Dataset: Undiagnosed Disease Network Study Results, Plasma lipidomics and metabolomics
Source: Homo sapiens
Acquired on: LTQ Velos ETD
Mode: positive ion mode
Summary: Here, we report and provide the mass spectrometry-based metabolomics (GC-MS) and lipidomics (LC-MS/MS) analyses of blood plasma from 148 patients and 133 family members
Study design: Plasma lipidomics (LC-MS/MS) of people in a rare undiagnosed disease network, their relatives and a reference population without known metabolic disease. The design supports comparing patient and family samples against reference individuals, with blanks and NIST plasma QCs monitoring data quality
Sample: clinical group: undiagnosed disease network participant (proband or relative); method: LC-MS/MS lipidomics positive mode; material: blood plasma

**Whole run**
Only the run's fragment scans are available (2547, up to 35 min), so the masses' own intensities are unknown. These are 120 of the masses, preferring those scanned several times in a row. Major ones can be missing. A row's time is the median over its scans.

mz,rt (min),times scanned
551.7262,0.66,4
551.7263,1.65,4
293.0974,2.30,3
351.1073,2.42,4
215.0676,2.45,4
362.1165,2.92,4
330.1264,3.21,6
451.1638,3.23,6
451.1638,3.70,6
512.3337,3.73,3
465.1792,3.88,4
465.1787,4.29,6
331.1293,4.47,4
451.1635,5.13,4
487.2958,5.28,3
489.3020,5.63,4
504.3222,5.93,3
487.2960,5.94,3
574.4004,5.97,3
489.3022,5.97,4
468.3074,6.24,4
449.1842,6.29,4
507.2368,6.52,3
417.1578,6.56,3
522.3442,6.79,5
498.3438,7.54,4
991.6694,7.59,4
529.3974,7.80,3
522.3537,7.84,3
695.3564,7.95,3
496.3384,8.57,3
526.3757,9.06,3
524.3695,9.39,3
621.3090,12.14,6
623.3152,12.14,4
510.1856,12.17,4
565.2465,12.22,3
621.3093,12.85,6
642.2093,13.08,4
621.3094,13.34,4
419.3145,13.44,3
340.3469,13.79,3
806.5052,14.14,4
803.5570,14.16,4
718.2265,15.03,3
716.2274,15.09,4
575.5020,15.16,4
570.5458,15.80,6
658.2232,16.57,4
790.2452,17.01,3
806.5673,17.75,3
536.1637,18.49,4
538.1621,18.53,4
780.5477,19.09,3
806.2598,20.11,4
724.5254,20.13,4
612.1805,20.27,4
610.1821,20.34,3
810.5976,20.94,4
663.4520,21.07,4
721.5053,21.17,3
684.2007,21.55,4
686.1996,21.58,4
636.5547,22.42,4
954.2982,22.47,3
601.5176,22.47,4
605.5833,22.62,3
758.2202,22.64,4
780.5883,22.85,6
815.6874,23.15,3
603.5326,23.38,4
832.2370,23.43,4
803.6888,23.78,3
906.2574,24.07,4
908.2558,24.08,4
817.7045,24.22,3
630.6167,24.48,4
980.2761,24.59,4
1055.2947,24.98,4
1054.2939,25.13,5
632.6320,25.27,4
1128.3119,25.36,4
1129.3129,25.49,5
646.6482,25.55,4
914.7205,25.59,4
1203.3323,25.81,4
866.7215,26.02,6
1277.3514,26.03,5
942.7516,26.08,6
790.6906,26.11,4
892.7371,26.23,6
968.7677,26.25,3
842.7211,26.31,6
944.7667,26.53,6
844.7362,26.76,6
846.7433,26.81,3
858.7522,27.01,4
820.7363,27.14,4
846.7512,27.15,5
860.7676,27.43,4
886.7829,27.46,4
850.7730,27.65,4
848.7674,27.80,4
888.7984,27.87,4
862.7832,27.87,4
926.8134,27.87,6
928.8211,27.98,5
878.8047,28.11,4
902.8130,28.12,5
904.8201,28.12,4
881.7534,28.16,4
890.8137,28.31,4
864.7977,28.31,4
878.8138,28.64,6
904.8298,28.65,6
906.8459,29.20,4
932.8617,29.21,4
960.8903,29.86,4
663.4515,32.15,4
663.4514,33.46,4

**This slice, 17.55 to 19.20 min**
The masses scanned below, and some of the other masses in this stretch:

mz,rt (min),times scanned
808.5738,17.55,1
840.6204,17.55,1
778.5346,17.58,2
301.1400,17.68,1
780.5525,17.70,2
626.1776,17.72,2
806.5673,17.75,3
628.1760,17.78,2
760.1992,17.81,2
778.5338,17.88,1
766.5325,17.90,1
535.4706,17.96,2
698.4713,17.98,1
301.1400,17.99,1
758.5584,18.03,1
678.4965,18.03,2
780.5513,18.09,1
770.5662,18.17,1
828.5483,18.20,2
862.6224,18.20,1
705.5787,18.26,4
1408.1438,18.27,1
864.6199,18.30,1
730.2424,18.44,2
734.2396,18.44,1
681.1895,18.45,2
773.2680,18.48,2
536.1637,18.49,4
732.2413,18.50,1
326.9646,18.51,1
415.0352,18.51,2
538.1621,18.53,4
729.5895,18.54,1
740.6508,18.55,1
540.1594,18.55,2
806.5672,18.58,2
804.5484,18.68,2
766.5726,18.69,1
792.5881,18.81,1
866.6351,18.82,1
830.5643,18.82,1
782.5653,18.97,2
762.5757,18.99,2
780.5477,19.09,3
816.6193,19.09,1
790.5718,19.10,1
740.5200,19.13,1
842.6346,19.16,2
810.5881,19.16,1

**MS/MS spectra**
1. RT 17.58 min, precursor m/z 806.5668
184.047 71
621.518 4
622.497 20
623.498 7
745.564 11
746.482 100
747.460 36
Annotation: Ion formula probably C46H81NO8P+.

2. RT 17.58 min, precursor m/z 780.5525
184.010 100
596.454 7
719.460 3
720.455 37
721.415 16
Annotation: Ion formula probably C44H79NO8P+.

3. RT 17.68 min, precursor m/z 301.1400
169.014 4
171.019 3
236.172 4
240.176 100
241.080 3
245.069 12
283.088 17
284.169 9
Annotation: The ion is C16H22NaO4+. Another ion of the same compound would help confirm this.

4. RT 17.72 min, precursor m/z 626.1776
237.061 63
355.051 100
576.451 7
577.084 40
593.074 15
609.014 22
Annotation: Likely siloxane background ion. A better scan would help confirm this. Confidence 0.93.

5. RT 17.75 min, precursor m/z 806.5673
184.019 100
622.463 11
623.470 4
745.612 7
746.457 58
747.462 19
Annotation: Ion formula probably C46H81NO8P+. A better scan would help confirm this. Some main peaks are unassigned, so the spectrum may be mixed.

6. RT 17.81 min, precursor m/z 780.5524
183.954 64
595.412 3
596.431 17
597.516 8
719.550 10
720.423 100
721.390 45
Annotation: Ion formula probably C44H79NO8P+. A better scan would help confirm this. Some main peaks are unassigned, so the spectrum may be mixed.

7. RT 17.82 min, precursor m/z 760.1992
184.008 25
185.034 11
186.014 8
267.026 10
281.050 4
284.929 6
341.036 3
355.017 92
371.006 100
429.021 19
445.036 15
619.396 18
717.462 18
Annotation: Likely siloxane background ion. A better scan would help confirm this. Confidence 0.93.

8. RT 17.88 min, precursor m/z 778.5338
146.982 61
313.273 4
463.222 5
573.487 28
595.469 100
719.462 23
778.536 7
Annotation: Ion formula probably C42H78NNaO8P+. Confidence 0.51. Class: Glycerophospholipids.
Peak formulas, by exact mass: 146.982 C2H5NaO4P+ | 463.222 C23H37NaO6P+ | 573.487 C37H65O4+ | 719.462 C39H69NaO8P+ (C3H9N lost) | 778.536 C42H78NNaO8P+ precursor

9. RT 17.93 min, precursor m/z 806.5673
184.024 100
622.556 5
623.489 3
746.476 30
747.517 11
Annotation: C46H81NO8P+; most likely C46H80NO8P as [M+H]+. No structure assigned. A better scan would help confirm this. Confidence 0.73.
Peak formulas, by exact mass: 184.024 C7H6NO5+ | 622.556 C42H72NO2+ (C4H9O6P lost) | 747.517 C43H74NO7P+•

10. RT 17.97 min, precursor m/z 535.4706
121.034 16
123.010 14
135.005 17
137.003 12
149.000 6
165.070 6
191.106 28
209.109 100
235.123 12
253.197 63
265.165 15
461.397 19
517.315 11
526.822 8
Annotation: The ion is C34H63O4+. A better scan would help confirm this.

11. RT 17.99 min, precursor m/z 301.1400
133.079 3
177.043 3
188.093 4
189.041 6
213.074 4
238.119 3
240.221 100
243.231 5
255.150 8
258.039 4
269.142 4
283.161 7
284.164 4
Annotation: The ion is C16H22NaO4+. Another ion of the same compound would help confirm this.

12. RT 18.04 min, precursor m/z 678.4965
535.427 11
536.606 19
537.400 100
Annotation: Ion formula probably C36H71NO8P+. The selected precursor is its M+2 isotope peak.

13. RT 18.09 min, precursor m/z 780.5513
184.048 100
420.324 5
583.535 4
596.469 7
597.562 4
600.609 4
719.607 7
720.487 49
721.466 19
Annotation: Ion formula probably C44H79NO8P+. A better scan would help confirm this. Confidence 0.78.
Peak formulas, by exact mass: 420.324 C22H47NO4P+ | 596.469 C38H62NO4+

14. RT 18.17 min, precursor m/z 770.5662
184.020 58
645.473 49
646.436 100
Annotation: Ion formula probably C43H81NO8P+.

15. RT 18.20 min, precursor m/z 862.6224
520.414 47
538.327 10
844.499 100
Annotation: The ion is C46H88NO13+. A better scan would help confirm this. Some main peaks are unassigned, so the spectrum may be mixed.

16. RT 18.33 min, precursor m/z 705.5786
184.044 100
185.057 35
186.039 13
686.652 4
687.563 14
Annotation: Formula candidates: C40H82O7P+ 0.09.

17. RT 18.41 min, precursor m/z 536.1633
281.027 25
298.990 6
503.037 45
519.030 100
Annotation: Likely siloxane background ion. A better scan would help confirm this. Confidence 0.93.

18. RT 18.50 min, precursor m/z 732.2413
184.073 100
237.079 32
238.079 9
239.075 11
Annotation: Formula candidates: C28H43N3NaO18+ 0.22.

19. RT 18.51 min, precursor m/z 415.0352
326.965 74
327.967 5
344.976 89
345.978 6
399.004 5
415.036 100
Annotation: Likely inorganic or metal-containing ion. Confidence 0.80.

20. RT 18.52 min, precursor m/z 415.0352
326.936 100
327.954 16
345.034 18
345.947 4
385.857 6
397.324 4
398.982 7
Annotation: Likely inorganic or metal-containing ion. A better scan would help confirm this. Confidence 0.78.

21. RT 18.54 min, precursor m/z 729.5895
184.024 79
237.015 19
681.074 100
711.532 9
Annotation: Ion formula probably C41H82N2O6P+. A better scan would help confirm this. Some main peaks are unassigned, so the spectrum may be mixed.

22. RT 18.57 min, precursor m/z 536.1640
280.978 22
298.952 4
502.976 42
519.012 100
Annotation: Likely siloxane background ion. A better scan would help confirm this. Confidence 0.93.

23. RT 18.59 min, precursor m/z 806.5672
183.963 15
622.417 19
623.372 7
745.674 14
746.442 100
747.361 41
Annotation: The ion is C46H81NO8P+. A better scan would help confirm this. Some main peaks are unassigned, so the spectrum may be mixed.

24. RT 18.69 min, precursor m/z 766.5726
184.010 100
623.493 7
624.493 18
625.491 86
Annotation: Ion formula probably C44H81NO7P+. A better scan would help confirm this.

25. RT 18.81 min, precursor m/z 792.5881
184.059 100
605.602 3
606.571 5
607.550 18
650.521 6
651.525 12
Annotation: Ion formula probably C46H83NO7P+.

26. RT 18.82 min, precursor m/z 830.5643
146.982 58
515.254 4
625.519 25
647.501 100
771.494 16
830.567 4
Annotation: C46H82NNaO8P+; most likely C46H82NO8P as [M+Na]+. No structure assigned. Confidence 0.78. Class: Glycerophospholipids.
Peak formulas, by exact mass: 146.982 C2H5NaO4P+ | 625.519 C41H69O4+ | 771.494 C43H73NaO8P+ (C3H9N lost) | 830.567 C46H82NNaO8P+ precursor

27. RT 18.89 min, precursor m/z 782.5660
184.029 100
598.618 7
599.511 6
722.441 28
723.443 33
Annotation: Ion formula probably C44H81NO8P+.

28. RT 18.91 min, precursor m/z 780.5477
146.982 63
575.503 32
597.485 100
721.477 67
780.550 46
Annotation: C42H80NNaO8P+; most likely C42H80NO8P as [M+Na]+. No structure assigned. Confidence 0.82. Class: Glycerophospholipids.
Peak formulas, by exact mass: 146.982 C2H5NaO4P+ | 575.503 C37H67O4+ | 721.477 C39H71NaO8P+ (C3H9N lost) | 780.550 C42H80NNaO8P+ precursor

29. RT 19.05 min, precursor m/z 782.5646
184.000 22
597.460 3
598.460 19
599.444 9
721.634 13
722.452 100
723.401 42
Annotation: Ion formula probably C44H81NO8P+. A better scan would help confirm this. Some main peaks are unassigned, so the spectrum may be mixed.

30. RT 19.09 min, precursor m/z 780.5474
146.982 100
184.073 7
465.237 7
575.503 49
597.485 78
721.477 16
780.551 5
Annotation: C42H80NNaO8P+; most likely C42H80NO8P as [M+Na]+. No structure assigned. Confidence 0.83. Class: Glycerophospholipids.
Peak formulas, by exact mass: 146.982 C2H5NaO4P+ | 465.237 C23H39NaO6P+ | 575.503 C37H67O4+ | 721.477 C39H71NaO8P+ (C3H9N lost) | 780.551 C42H80NNaO8P+ precursor

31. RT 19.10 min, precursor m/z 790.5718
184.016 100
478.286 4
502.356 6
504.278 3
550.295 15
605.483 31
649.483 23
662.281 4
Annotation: Ion formula probably C46H81NO7P+. A better scan would help confirm this. Confidence 0.81.
Peak formulas, by exact mass: 184.016 C7H7NO3P+ | 649.483 C38H68NO5P+•

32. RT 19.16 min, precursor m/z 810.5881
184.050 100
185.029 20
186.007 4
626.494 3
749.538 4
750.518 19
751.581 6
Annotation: Ion formula probably C46H83NO8P+. The selected precursor is its M+2 isotope peak. Confidence 0.54.

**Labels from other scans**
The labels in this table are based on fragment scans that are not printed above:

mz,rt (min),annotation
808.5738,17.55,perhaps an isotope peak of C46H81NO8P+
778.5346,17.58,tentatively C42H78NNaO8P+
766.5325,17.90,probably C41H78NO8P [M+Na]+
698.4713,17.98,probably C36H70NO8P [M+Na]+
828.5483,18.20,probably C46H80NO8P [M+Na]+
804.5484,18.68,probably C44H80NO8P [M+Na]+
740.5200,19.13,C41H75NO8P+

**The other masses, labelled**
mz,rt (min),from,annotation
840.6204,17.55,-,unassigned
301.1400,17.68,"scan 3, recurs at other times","probably C16H22NaO4+ (perhaps background, or a peak's tail)"
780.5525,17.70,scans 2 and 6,tentatively C44H79NO8P+
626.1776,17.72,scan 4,probably a siloxane background ion
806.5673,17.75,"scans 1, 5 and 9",probably C46H80NO8P [M+H]+
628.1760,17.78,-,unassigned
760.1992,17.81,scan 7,probably a siloxane background ion
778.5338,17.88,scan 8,tentatively C42H78NNaO8P+
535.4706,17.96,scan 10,probably C34H63O4+
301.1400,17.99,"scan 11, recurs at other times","probably C16H22NaO4+ (perhaps background, or a peak's tail)"
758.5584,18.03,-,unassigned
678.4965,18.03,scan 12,perhaps an isotope peak of C36H71NO8P+
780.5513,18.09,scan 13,tentatively C44H79NO8P+
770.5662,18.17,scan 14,tentatively C43H81NO8P+
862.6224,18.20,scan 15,probably C46H88NO13+ (the spectrum may be mixed)
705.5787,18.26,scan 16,unassigned
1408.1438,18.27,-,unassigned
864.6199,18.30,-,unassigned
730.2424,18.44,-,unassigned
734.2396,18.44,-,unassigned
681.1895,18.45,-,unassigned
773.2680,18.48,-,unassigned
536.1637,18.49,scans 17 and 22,probably a siloxane background ion
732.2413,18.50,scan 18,unassigned
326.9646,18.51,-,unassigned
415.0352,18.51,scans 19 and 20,probably an inorganic or metal-containing ion
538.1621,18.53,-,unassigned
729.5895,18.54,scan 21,tentatively C41H82N2O6P+ (the spectrum may be mixed)
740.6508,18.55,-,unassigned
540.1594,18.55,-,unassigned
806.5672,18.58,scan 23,probably C46H81NO8P+ (the spectrum may be mixed)
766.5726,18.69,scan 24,tentatively C44H81NO7P+
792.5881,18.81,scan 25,tentatively C46H83NO7P+
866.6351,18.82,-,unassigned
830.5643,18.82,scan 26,probably C46H82NO8P [M+Na]+
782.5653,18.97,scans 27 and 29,tentatively C44H81NO8P+
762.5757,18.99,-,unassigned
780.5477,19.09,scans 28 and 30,probably C42H80NO8P [M+Na]+
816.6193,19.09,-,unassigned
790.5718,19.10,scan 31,tentatively C46H81NO7P+
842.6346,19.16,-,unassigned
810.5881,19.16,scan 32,perhaps an isotope peak of C46H83NO8P+